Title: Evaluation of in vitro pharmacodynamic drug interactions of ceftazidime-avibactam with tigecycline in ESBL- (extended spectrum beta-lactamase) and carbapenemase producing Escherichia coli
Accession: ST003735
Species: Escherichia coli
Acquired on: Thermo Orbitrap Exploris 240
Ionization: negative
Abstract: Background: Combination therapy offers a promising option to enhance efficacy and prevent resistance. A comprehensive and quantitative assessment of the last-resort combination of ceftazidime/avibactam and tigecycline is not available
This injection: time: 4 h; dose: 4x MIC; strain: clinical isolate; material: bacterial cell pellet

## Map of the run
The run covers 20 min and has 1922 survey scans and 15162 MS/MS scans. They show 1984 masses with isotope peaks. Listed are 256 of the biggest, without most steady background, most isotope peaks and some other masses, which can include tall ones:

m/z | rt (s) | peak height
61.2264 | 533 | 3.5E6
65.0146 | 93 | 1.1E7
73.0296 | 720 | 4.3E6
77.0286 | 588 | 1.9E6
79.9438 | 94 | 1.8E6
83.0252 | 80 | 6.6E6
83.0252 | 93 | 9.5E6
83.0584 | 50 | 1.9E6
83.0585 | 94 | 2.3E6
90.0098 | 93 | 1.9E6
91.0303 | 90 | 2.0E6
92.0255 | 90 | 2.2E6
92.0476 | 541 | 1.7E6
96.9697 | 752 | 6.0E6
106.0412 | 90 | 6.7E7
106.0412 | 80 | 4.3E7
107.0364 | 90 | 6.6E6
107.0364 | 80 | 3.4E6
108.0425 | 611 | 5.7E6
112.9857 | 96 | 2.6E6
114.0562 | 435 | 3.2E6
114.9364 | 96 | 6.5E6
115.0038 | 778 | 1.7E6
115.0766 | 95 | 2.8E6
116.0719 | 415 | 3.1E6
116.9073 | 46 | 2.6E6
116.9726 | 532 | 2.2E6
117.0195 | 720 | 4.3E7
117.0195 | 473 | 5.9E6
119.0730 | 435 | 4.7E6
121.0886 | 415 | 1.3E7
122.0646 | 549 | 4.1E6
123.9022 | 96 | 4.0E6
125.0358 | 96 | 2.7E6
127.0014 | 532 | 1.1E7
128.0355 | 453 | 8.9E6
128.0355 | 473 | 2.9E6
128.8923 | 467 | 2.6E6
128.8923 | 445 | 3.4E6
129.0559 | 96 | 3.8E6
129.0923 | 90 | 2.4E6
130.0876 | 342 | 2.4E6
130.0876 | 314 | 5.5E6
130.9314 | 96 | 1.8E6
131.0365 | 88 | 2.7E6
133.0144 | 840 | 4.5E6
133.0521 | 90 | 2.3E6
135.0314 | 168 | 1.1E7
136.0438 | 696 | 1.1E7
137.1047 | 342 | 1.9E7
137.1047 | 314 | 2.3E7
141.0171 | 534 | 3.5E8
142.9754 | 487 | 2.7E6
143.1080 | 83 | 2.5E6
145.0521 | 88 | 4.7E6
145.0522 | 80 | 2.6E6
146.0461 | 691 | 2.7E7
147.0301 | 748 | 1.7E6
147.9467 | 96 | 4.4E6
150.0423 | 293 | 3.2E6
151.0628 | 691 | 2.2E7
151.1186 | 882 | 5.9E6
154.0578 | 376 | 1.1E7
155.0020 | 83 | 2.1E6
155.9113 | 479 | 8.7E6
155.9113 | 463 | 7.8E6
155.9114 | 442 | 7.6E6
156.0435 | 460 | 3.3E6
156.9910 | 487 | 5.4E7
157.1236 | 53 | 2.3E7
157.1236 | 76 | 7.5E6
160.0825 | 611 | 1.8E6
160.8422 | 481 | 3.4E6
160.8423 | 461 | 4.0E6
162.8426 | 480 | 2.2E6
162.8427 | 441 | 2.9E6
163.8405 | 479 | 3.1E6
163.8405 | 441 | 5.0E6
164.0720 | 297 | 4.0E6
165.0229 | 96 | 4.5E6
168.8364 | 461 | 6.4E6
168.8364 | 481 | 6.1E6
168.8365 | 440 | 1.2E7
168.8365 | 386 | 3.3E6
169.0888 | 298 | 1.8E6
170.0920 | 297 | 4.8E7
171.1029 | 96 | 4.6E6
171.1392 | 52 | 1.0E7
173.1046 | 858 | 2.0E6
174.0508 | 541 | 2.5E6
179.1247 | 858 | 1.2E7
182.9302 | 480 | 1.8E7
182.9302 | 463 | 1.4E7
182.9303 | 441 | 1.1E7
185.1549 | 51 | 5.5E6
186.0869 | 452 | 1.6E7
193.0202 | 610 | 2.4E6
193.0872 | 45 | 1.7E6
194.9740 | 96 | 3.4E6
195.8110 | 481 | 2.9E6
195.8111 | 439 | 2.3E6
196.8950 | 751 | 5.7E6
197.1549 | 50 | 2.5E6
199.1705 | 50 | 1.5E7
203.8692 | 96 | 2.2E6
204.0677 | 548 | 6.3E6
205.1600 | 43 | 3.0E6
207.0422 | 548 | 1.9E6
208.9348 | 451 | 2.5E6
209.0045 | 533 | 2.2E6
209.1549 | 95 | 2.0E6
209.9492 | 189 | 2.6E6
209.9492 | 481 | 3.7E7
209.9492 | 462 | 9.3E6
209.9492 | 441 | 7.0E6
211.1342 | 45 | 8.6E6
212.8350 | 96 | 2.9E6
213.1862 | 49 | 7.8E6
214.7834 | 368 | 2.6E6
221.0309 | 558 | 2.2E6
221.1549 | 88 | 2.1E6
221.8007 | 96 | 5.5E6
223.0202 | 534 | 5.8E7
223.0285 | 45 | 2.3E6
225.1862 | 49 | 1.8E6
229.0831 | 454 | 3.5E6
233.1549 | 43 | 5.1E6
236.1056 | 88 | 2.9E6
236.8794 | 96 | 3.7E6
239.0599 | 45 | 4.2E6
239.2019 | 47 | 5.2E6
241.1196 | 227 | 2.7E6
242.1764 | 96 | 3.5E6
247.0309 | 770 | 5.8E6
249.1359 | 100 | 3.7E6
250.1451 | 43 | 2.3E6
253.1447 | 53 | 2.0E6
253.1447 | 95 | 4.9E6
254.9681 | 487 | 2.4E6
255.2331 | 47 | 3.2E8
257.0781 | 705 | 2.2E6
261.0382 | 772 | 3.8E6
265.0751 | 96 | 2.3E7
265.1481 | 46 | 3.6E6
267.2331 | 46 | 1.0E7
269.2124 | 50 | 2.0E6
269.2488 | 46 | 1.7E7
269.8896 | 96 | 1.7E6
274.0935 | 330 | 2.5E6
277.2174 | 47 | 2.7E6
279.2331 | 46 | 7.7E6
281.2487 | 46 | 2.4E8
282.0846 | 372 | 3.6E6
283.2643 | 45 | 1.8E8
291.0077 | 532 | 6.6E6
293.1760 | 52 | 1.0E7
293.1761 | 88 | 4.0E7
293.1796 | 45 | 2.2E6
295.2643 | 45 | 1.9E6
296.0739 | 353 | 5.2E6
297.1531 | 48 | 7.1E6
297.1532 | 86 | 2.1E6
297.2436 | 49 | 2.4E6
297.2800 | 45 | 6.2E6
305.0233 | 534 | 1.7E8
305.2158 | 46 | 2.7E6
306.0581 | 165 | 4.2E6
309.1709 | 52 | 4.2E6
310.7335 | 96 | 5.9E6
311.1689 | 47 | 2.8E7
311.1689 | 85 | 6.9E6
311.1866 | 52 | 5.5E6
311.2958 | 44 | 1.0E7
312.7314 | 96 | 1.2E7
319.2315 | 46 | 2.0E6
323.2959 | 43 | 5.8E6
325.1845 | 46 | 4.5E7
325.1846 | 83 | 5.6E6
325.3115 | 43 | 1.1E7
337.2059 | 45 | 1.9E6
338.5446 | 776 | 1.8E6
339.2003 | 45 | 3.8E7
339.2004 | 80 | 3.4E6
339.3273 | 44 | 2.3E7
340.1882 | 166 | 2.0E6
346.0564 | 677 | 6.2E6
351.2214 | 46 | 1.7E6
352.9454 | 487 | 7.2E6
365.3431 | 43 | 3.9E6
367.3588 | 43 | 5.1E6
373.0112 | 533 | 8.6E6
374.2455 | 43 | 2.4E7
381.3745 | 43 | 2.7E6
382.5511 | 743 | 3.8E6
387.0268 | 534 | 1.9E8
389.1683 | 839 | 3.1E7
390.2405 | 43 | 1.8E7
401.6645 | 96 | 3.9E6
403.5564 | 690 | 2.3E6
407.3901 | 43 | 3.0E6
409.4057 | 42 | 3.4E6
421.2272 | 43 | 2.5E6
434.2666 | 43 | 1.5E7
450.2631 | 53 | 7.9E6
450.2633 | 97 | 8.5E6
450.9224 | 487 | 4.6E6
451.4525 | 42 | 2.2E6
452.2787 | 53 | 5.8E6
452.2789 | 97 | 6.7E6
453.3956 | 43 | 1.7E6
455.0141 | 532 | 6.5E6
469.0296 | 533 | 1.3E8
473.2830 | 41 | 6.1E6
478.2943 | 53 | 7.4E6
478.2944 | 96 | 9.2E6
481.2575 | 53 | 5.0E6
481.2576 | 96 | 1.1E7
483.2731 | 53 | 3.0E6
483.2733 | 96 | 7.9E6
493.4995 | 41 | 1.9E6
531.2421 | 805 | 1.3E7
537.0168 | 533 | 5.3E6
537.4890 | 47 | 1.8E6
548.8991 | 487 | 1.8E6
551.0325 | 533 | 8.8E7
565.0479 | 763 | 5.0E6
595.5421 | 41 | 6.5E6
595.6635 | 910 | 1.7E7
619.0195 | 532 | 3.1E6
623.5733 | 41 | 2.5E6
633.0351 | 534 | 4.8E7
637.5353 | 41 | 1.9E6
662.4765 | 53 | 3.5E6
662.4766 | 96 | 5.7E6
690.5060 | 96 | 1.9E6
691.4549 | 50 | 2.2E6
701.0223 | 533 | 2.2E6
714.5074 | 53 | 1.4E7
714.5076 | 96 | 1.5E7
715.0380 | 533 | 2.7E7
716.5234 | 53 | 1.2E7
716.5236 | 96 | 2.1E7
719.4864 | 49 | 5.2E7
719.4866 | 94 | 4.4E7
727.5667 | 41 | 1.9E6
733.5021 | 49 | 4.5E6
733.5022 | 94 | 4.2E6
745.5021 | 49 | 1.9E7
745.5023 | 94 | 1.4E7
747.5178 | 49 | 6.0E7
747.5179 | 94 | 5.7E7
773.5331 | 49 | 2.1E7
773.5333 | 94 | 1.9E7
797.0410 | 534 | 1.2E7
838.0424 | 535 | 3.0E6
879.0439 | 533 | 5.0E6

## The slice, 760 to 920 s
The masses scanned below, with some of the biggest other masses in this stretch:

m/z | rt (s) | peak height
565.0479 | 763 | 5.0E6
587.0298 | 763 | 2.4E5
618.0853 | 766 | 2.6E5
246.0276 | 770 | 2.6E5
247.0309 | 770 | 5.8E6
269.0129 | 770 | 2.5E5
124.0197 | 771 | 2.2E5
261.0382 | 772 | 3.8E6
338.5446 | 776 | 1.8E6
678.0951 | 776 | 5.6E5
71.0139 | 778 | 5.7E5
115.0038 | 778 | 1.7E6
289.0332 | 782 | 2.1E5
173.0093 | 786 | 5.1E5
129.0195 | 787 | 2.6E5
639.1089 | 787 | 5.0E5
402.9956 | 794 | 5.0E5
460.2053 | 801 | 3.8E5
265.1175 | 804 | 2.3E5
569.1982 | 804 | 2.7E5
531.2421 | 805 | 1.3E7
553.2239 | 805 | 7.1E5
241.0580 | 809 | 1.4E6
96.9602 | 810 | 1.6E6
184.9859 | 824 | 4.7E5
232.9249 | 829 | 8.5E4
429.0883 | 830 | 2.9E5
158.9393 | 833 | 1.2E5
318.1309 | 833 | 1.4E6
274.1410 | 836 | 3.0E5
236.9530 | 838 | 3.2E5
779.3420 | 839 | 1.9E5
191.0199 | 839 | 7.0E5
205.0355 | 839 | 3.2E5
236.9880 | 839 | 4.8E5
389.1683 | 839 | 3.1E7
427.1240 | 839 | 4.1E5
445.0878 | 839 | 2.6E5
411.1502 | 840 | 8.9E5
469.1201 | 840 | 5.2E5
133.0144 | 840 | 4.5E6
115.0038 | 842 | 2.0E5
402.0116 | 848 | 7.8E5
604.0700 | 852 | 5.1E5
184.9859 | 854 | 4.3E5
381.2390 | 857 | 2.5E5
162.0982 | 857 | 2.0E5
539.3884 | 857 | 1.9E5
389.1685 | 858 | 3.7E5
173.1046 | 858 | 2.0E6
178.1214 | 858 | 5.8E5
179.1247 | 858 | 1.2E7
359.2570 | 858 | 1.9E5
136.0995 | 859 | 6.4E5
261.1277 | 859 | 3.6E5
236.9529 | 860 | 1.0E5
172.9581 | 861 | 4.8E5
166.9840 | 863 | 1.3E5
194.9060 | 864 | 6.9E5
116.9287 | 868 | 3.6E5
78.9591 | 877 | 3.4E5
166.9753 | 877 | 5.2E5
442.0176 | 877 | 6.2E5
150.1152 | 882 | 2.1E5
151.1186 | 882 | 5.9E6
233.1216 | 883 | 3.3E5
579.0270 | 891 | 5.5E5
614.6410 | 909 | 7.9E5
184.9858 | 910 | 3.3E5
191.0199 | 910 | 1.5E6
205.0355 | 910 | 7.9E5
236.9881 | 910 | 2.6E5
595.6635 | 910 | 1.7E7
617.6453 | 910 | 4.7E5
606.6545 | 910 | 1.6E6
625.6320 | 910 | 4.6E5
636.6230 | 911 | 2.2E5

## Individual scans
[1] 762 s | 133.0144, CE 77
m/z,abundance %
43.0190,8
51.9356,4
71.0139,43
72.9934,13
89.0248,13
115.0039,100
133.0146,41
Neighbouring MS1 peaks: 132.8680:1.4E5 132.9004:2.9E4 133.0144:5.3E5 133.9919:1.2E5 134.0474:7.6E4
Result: [M-H]-, C4H6O5, OC(CC(=O)O)C(=O)O, Malic acid [level 2].
Assigned peaks: 43.0190 C2H3O- (C2H2O4 lost) | 71.0139 C3H3O2- (CH2O3 lost) | 72.9934 C2HO3- (C2H4O2 lost) | 89.0248 C3H5O3- (CO2 lost) | 115.0039 C4H3O4- (H2O lost) | 133.0146 C4H5O5- (precursor)

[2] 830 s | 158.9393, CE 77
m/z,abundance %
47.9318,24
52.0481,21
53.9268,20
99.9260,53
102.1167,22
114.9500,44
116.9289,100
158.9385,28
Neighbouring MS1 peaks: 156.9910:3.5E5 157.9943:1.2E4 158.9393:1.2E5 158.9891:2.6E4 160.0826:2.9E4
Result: Likely metal adduct ion.

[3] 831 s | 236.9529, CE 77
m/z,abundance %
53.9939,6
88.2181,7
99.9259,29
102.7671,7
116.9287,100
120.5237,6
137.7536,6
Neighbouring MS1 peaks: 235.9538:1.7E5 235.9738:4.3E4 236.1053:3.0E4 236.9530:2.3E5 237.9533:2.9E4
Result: Likely inorganic or metal-containing ion. A better scan would help confirm this.

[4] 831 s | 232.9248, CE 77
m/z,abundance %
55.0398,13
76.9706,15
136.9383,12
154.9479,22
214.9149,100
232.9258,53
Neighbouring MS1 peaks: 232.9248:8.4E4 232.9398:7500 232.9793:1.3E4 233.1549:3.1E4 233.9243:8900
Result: Likely inorganic or metal-containing ion.

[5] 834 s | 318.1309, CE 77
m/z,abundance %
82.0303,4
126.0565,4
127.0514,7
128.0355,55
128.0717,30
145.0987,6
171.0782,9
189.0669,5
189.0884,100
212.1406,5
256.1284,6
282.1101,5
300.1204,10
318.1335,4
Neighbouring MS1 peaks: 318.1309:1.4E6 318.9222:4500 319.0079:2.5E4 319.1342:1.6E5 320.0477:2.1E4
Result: Ion formula C12H20N3O7-; adduct and structure open.
Assigned peaks: 82.0303 C4H4NO- | 127.0514 C5H7N2O2- (C7H13NO5 lost) | 128.0355 C5H6NO3- (C7H14N2O4 lost) | 128.0717 C6H10NO2- (C6H10N2O5 lost) | 145.0987 C6H13N2O2- (C6H7NO5 lost) | 171.0782 C7H11N2O3- (C5H9NO4 lost) | 189.0669 C10H9N2O2- | 189.0884 C7H13N2O4- (C5H7NO3 lost) | 212.1406 C10H18N3O2- (C2H2O5 lost) | 282.1101 C12H16N3O5- (2 H2O lost) | 300.1204 C12H18N3O6- (H2O lost) | 318.1335 C12H20N3O7- (precursor)

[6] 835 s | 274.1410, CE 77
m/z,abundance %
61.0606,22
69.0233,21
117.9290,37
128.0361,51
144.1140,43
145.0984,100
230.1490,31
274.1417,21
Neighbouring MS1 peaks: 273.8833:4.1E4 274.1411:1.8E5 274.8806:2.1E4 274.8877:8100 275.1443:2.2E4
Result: Ion formula C11H20N3O5-; adduct and structure open.
Assigned peaks: 128.0361 C5H6NO3- (C6H14N2O2 lost) | 144.1140 C6H14N3O- (C5H6O4 lost) | 145.0984 C6H13N2O2- (C5H7NO3 lost) | 274.1417 C11H20N3O5- (precursor)

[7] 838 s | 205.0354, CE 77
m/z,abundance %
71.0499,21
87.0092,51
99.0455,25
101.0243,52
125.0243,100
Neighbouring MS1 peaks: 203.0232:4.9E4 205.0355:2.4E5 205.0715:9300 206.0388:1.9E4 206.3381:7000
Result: Level 2: 2-methylcitrate | C7H10O7 | [M-H]- | CC(C(=O)O)C(O)(CC(=O)O)C(=O)O.
Assigned peaks: 71.0499 C4H7O- (C3H2O6 lost) | 87.0092 C3H3O3- (C4H6O4 lost) | 99.0455 C5H7O2- (C2H2O5 lost) | 101.0243 C4H5O3- (C3H4O4 lost) | 125.0243 C6H5O3- (CH4O4 lost)

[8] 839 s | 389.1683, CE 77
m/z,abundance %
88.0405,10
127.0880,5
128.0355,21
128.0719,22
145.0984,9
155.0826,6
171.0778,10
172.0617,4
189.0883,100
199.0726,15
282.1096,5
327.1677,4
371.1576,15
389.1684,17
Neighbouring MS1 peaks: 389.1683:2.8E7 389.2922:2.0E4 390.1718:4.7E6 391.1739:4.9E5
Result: Ion formula C15H25N4O8-; adduct and structure open.
Assigned peaks: 88.0405 C3H6NO2- | 127.0880 C6H11N2O- | 128.0355 C5H6NO3- | 128.0719 C6H10NO2- | 145.0984 C6H13N2O2- | 155.0826 C7H11N2O2- | 171.0778 C7H11N2O3- | 172.0617 C7H10NO4- | 189.0883 C7H13N2O4- | 199.0726 C8H11N2O4- (C7H14N2O4 lost) | 282.1096 C12H16N3O5- (C3H9NO3 lost) | 371.1576 C15H23N4O7- (H2O lost) | 389.1684 C15H25N4O8- (precursor)

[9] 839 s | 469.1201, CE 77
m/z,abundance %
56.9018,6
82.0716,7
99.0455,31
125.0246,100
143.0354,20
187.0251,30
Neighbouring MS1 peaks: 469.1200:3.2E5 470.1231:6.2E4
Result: Ion formula probably C17H25O15-.
Assigned peaks: 99.0455 C5H7O2- | 125.0246 C6H5O3- | 143.0354 C6H7O4- | 187.0251 C7H7O6-

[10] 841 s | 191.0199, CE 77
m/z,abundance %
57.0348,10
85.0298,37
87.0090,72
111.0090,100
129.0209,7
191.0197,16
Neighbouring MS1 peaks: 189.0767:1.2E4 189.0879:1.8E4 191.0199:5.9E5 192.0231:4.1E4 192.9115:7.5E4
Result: Neutral formula C6H8O7 ([M-H]-); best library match Citric acid, SMILES OC(=O)CC(O)(CC(=O)O)C(=O)O.
Assigned peaks: 57.0348 C3H5O- (C3H2O6 lost) | 85.0298 C4H5O2- (C2H2O5 lost) | 87.0090 C3H3O3- (C3H4O4 lost) | 111.0090 C5H3O3- (CH4O4 lost) | 191.0197 C6H7O7- (precursor)

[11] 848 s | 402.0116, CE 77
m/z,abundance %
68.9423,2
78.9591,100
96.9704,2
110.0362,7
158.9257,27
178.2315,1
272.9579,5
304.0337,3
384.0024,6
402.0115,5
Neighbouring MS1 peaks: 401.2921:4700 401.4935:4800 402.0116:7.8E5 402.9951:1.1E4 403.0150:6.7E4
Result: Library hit: Cytidine 5'-diphosphate; C9H15N3O11P2; [M-H]-; N=c1ccn(C2OC(COP(=O)(O)OP(=O)(O)O)C(O)C2O)c(O)n1.
Assigned peaks: 78.9591 O3P- metaphosphate | 96.9704 H2O4P- dihydrogen phosphate | 110.0362 C4H4N3O- from *n1ccc(=N)nc1O | 272.9579 C5H7O9P2- (C4H7N3O2 lost) | 304.0337 C9H11N3O7P- from *P(=O)(O)OCC1OC(n2ccc(=N)nc2O)C(O)C1O | 402.0115 C9H14N3O11P2- (precursor)

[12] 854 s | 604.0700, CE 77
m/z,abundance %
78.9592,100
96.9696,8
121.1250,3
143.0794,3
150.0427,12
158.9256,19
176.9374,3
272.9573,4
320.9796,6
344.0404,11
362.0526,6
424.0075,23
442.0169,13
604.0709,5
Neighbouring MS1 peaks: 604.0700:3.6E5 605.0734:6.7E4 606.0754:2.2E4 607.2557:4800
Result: Neutral formula C16H25N5O16P2 ([M-H]-); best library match Guanosine diphosphate mannose, SMILES N=c1nc(O)c2ncn(C3OC(COP(=O)(O)OP(=O)(O)OC4OC(CO)C(O)C(O)C4O)C(O)C3O)c2[nH]1. A positional isomer or stereoisomer could give the same spectrum.
Assigned peaks: 78.9592 O3P- | 96.9696 H2O4P- | 150.0427 C5H4N5O- | 272.9573 C5H7O9P2- | 362.0526 C8H18N3O9P2- | 424.0075 C10H12N5O10P2- (C6H12O6 lost) | 604.0709 C16H24N5O16P2- (precursor)

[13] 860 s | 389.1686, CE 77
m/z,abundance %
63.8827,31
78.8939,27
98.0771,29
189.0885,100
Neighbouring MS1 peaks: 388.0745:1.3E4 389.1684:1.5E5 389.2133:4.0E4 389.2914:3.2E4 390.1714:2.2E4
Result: [M-H]- of C15H26N4O8; probably alanyl-gamma-glutamyl-meso-diaminopimelic acid, CC(N)C(=O)NC(CCC(=O)NC(CCCC(N)C(=O)O)C(=O)O)C(=O)O or a near isomer. A better scan would help confirm this.
Assigned peaks: 189.0885 C7H13N2O4-

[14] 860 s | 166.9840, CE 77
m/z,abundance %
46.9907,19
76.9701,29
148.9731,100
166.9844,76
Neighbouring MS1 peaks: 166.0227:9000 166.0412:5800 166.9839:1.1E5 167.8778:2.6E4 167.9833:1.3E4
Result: Ion formula probably C4H7O3S2-. A better scan would help confirm this.
Assigned peaks: 76.9701 CHO2S- (C3H6OS lost) | 148.9731 C4H5O2S2- (H2O lost) | 166.9844 C4H7O3S2- (precursor)

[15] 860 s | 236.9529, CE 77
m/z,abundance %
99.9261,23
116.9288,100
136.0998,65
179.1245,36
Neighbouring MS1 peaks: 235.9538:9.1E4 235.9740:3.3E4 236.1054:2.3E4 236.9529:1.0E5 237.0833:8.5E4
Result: Likely inorganic or metal-containing ion. A better scan would help confirm this.

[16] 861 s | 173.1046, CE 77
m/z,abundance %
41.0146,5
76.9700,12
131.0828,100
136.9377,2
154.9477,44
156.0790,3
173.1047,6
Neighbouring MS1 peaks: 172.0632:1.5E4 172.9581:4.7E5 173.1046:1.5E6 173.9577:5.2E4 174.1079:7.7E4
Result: [M-H]- of C6H14N4O2, probably Arginine, NC(N)=NCCCC(N)C(=O)O.
Candidates for C6H14N4O2 [M-H]-, with the chance of each: Arginine, NC(N)=NCCCC(N)C(=O)O, p=0.79 | not listed, p=0.21
Assigned peaks: 131.0828 C5H11N2O2- (CH2N2 lost) | 173.1047 C6H13N4O2- (precursor)

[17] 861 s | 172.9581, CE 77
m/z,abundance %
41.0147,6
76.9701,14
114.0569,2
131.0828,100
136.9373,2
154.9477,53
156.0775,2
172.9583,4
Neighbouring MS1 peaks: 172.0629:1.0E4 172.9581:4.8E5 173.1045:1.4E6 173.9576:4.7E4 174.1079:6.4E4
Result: Mass differences fit H2O to 154.9477. No formula scored well. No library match. The spectrum may be mixed.

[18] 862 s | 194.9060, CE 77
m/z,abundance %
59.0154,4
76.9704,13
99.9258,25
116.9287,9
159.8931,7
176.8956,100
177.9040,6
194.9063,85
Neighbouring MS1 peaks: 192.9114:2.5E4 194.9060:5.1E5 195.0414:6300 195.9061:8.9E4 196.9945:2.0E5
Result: Likely inorganic or metal-containing ion.

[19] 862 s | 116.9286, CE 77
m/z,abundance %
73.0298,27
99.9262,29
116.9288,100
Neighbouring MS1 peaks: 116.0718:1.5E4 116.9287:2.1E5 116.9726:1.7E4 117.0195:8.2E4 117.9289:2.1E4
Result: Likely inorganic or metal-containing ion. A better scan would help confirm this.

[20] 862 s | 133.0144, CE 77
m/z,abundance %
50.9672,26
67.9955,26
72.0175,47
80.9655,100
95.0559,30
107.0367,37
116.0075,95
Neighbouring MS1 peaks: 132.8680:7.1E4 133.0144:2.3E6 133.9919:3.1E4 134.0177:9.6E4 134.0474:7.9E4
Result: Ion C4H5O5-, likely [M-H]- of C4H6O5; structure open. Some main peaks are unassigned, so the spectrum may be mixed.

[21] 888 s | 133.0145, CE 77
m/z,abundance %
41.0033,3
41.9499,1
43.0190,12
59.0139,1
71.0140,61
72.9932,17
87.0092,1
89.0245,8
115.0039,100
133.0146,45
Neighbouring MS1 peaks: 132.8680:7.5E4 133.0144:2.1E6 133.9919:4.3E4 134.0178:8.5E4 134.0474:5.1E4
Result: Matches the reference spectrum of Malic acid. Formula C4H6O5, ion [M-H]-, structure O=C(O)CC(O)C(=O)O.
Assigned peaks: 41.0033 C2HO- (C2H4O4 lost) | 43.0190 C2H3O- (C2H2O4 lost) | 59.0139 C2H3O2- acetate or sugar cross-ring ion | 71.0140 C3H3O2- (CH2O3 lost) | 72.9932 C2HO3- (C2H4O2 lost) | 87.0092 C3H3O3- (CH2O2 lost) | 89.0245 C3H5O3- (CO2 lost) | 115.0039 C4H3O4- (H2O lost) | 133.0146 C4H5O5- (precursor)

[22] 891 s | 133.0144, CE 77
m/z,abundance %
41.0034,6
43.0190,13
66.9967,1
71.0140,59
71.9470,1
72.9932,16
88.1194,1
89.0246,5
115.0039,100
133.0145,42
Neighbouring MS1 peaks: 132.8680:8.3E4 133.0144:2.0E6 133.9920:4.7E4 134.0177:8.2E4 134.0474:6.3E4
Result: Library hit: Malic acid; C4H6O5; [M-H]-; O=C(O)CC(O)C(=O)O.
Assigned peaks: 41.0034 C2HO- (C2H4O4 lost) | 43.0190 C2H3O- (C2H2O4 lost) | 71.0140 C3H3O2- (CH2O3 lost) | 72.9932 C2HO3- (C2H4O2 lost) | 89.0246 C3H5O3- (CO2 lost) | 115.0039 C4H3O4- (H2O lost) | 133.0145 C4H5O5- (precursor)

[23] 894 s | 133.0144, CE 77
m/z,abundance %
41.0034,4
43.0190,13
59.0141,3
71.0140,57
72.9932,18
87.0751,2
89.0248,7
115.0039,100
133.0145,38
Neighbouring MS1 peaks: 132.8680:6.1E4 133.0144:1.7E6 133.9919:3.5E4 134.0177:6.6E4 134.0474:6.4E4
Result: Level 2: Malic acid | C4H6O5 | [M-H]- | OC(CC(=O)O)C(=O)O.
Assigned peaks: 41.0034 C2HO- (C2H4O4 lost) | 43.0190 C2H3O- (C2H2O4 lost) | 59.0141 C2H3O2- acetate or sugar cross-ring ion | 71.0140 C3H3O2- (CH2O3 lost) | 72.9932 C2HO3- (C2H4O2 lost) | 89.0248 C3H5O3- (CO2 lost) | 115.0039 C4H3O4- (H2O lost) | 133.0145 C4H5O5- (precursor)

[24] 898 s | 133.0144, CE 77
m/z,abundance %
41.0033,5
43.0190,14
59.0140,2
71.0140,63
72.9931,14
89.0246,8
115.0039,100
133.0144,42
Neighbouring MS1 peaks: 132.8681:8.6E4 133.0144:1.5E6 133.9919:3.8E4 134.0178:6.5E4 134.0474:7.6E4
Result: Malic acid, C4H6O5, [M-H]-, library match (level 2). SMILES O=C(O)CC(O)C(=O)O.
Assigned peaks: 41.0033 C2HO- (C2H4O4 lost) | 43.0190 C2H3O- (C2H2O4 lost) | 59.0140 C2H3O2- acetate or sugar cross-ring ion | 71.0140 C3H3O2- (CH2O3 lost) | 72.9931 C2HO3- (C2H4O2 lost) | 89.0246 C3H5O3- (CO2 lost) | 115.0039 C4H3O4- (H2O lost) | 133.0144 C4H5O5- (precursor)

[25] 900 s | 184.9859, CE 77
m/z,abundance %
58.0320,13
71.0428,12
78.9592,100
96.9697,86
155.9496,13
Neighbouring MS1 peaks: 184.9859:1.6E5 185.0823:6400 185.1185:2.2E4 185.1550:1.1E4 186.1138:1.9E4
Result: [M-H]- of C3H7O7P; a weak lead is 3-phosphoglyceric acid, O=C(O)C(O)COP(=O)(O)O or something close to it.
Candidates for C3H7O7P [M-H]-, with the chance of each: 3-phosphoglyceric acid, O=C(O)C(O)COP(=O)(O)O, p=0.41 | 2-phosphoglyceric acid, O=C(O)C(CO)OP(=O)(O)O, p=0.25 | not listed, p=0.34
Assigned peaks: 78.9592 O3P- (C3H6O4 lost) | 96.9697 H2O4P- (C3H4O3 lost)

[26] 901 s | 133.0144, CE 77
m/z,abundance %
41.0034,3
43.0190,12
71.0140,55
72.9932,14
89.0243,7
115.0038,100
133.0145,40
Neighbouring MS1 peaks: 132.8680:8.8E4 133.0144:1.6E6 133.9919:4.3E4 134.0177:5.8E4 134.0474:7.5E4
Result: [M-H]-, C4H6O5, O=C(O)CC(O)C(=O)O, Malic acid [level 2].
Assigned peaks: 41.0034 C2HO- (C2H4O4 lost) | 43.0190 C2H3O- (C2H2O4 lost) | 71.0140 C3H3O2- (CH2O3 lost) | 72.9932 C2HO3- (C2H4O2 lost) | 89.0243 C3H5O3- (CO2 lost) | 115.0038 C4H3O4- (H2O lost) | 133.0145 C4H5O5- (precursor)

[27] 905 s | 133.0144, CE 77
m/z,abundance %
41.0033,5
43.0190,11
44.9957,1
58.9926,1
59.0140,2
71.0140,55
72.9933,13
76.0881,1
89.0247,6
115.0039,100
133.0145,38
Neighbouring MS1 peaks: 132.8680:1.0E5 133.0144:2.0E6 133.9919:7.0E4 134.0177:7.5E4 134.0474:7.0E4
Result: [M-H]-, C4H6O5, O=C(O)CC(O)C(=O)O, Malic acid [level 2].
Assigned peaks: 41.0033 C2HO- (C2H4O4 lost) | 43.0190 C2H3O- (C2H2O4 lost) | 59.0140 C2H3O2- acetate or sugar cross-ring ion | 71.0140 C3H3O2- (CH2O3 lost) | 72.9933 C2HO3- (C2H4O2 lost) | 89.0247 C3H5O3- (CO2 lost) | 115.0039 C4H3O4- (H2O lost) | 133.0145 C4H5O5- (precursor)

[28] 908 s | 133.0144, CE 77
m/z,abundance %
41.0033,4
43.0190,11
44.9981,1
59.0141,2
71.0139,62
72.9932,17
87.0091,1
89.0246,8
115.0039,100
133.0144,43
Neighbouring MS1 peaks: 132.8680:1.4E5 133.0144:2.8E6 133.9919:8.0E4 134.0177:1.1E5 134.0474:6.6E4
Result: Level 2: Malic acid | C4H6O5 | [M-H]- | O=C(O)CC(O)C(=O)O.
Assigned peaks: 41.0033 C2HO- (C2H4O4 lost) | 43.0190 C2H3O- (C2H2O4 lost) | 44.9981 CHO2- (C3H4O3 lost) | 59.0141 C2H3O2- acetate or sugar cross-ring ion | 71.0139 C3H3O2- (CH2O3 lost) | 72.9932 C2HO3- (C2H4O2 lost) | 87.0091 C3H3O3- (CH2O2 lost) | 89.0246 C3H5O3- (CO2 lost) | 115.0039 C4H3O4- (H2O lost) | 133.0144 C4H5O5- (precursor)

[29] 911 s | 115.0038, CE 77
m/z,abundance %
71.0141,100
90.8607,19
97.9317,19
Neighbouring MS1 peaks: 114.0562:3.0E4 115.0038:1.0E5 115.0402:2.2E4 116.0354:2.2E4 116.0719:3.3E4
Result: This mass peaks at the same time as that of scan 1, whose fragments include this mass, so it may be a piece formed before the scan. From this scan alone: Ion C4H3O4-, likely [M-H]- of C4H4O4; structure open.
Candidates for C4H4O4 [M-H]-, with the chance of each: Fumaric acid, O=C(O)C=CC(=O)O, p=0.48 | 2-methyl-3-oxooxirane-2-carboxylic acid, CC1(C(=O)O)OC1=O, p=0.06 | 3-hydroxy-4-oxobut-2-enoic acid, O=CC(O)=CC(=O)O, p=0.05 | not listed, p=0.41
Assigned peaks: 71.0141 C3H3O2- (CO2 lost)

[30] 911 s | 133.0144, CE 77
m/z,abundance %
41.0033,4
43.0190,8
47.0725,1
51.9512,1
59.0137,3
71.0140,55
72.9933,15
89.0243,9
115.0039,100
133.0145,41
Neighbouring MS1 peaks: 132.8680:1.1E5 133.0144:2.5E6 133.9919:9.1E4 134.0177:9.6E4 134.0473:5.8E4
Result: Malic acid, C4H6O5, [M-H]-, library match (level 2). SMILES O=C(O)CC(O)C(=O)O.
Assigned peaks: 41.0033 C2HO- (C2H4O4 lost) | 43.0190 C2H3O- (C2H2O4 lost) | 59.0137 C2H3O2- acetate or sugar cross-ring ion | 71.0140 C3H3O2- (CH2O3 lost) | 72.9933 C2HO3- (C2H4O2 lost) | 89.0243 C3H5O3- (CO2 lost) | 115.0039 C4H3O4- (H2O lost) | 133.0145 C4H5O5- (precursor)

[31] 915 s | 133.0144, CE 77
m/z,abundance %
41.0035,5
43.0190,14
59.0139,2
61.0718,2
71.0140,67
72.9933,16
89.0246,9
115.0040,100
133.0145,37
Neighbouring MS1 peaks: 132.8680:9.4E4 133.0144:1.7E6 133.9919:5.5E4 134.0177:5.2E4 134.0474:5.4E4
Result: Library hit: Malic acid; C4H6O5; [M-H]-; O=C(O)CC(O)C(=O)O.
Assigned peaks: 41.0035 C2HO- (C2H4O4 lost) | 43.0190 C2H3O- (C2H2O4 lost) | 59.0139 C2H3O2- acetate or sugar cross-ring ion | 71.0140 C3H3O2- (CH2O3 lost) | 72.9933 C2HO3- (C2H4O2 lost) | 89.0246 C3H5O3- (CO2 lost) | 115.0040 C4H3O4- (H2O lost) | 133.0145 C4H5O5- (precursor)

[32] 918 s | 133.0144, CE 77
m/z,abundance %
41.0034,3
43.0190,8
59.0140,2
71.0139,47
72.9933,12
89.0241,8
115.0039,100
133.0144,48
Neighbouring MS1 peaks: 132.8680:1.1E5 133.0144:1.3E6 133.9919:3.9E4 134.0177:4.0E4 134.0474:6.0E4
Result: Malic acid, C4H6O5, [M-H]-, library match (level 2). SMILES O=C(O)CC(O)C(=O)O.
Assigned peaks: 41.0034 C2HO- (C2H4O4 lost) | 43.0190 C2H3O- (C2H2O4 lost) | 59.0140 C2H3O2- acetate or sugar cross-ring ion | 71.0139 C3H3O2- (CH2O3 lost) | 72.9933 C2HO3- (C2H4O2 lost) | 89.0241 C3H5O3- (CO2 lost) | 115.0039 C4H3O4- (H2O lost) | 133.0144 C4H5O5- (precursor)

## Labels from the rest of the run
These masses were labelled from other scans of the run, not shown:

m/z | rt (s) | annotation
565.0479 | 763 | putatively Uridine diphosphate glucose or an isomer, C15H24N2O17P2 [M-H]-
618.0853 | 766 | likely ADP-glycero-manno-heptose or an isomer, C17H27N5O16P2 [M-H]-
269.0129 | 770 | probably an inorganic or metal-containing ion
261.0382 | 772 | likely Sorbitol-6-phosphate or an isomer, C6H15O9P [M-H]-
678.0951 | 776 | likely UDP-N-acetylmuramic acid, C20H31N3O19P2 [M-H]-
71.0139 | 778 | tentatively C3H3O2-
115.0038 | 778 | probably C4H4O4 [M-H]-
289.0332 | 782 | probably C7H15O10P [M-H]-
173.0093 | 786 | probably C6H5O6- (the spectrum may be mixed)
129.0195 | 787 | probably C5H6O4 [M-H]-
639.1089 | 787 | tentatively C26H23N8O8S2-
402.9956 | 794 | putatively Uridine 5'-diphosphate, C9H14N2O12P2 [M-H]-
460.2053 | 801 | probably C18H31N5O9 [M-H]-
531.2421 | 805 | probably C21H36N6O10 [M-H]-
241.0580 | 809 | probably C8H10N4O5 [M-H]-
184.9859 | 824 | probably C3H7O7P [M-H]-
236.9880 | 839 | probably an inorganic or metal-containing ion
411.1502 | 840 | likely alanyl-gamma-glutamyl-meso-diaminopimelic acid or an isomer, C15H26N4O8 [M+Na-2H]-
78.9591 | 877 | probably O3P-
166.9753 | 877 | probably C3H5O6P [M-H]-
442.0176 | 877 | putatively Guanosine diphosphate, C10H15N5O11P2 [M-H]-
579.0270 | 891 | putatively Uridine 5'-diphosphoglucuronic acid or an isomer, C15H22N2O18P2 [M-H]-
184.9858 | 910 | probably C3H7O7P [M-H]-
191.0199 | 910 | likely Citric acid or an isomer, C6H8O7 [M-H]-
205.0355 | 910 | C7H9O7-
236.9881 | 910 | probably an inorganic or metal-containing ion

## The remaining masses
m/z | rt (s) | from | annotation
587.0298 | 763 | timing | probably [M+Na-2H]- of the molecule that gives 565.0479 (putatively Uridine diphosphate glucose or an isomer)
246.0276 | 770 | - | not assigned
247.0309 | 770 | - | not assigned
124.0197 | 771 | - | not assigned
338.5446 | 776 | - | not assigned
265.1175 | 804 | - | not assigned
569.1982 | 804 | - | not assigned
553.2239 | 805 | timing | probably [M+Na-2H]- of the molecule that gives 531.2421 (C21H36N6O10)
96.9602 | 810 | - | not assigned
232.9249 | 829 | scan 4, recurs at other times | probably an inorganic or metal-containing ion (perhaps background, or a peak's tail)
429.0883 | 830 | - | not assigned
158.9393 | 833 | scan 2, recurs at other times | probably a metal adduct ion (perhaps background, or a peak's tail)
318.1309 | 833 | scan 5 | C12H20N3O7-
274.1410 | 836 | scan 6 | C11H20N3O5-
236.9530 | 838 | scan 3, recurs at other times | probably an inorganic or metal-containing ion (perhaps background, or a peak's tail)
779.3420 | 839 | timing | probably [2M-H]- of the molecule that gives 411.1502 (C15H26N4O8)
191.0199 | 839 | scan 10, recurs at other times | putatively Citric acid, C6H8O7 [M-H]- (perhaps background, or a peak's tail)
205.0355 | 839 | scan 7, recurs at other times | putatively 2-methylcitrate, C7H10O7 [M-H]- (perhaps background, or a peak's tail)
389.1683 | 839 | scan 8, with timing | probably [M-H]- of the molecule that gives 411.1502 (C15H26N4O8)
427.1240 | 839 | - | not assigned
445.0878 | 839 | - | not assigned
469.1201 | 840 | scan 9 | tentatively C17H25O15-
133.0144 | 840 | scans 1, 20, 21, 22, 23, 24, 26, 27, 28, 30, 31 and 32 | putatively Malic acid, C4H6O5 [M-H]-
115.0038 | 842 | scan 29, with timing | C4H3O4-, probably an in-source fragment of the molecule that gives 133.0144 (putatively Malic acid)
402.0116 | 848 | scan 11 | putatively Cytidine 5'-diphosphate, C9H15N3O11P2 [M-H]-
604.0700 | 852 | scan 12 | putatively Guanosine diphosphate mannose or an isomer, C16H25N5O16P2 [M-H]-
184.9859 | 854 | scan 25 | tentatively 3-phosphoglyceric acid or an isomer, C3H7O7P [M-H]-
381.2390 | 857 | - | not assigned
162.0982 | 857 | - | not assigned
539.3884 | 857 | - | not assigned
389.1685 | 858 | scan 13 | likely alanyl-gamma-glutamyl-meso-diaminopimelic acid or an isomer, C15H26N4O8 [M-H]-
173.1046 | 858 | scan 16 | likely Arginine, C6H14N4O2 [M-H]-
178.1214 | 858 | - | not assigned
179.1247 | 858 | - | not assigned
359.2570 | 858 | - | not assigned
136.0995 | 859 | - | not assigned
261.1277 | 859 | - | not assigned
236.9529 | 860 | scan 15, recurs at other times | probably an inorganic or metal-containing ion (perhaps background, or a peak's tail)
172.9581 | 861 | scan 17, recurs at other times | not assigned (perhaps background, or a peak's tail)
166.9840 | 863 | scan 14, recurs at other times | tentatively C4H7O3S2- (perhaps background, or a peak's tail)
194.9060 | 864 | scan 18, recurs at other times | probably an inorganic or metal-containing ion (perhaps background, or a peak's tail)
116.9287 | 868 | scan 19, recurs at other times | probably an inorganic or metal-containing ion (perhaps background, or a peak's tail)
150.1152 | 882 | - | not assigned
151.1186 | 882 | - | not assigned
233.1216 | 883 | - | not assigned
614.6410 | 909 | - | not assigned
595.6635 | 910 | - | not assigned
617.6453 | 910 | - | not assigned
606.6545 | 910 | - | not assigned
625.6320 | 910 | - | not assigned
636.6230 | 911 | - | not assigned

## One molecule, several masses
- At 763 s, 2 masses probably come from one molecule, putatively Uridine diphosphate glucose or an isomer (C15H24N2O17P2): 565.0479 [M-H]- and 587.0298 [M+Na-2H]-.
- At 805 s, 2 masses probably come from one molecule, C21H36N6O10: 531.2421 [M-H]- and 553.2239 [M+Na-2H]-.
- At 840 s, 3 masses probably come from one molecule, likely alanyl-gamma-glutamyl-meso-diaminopimelic acid or an isomer (C15H26N4O8): 411.1502 [M+Na-2H]-, 389.1683 [M-H]- and 779.3420 [2M-H]-.
- At 840 s, 2 masses probably come from one molecule, putatively Malic acid (C4H6O5): 133.0144 [M-H]- and 115.0038 fragment.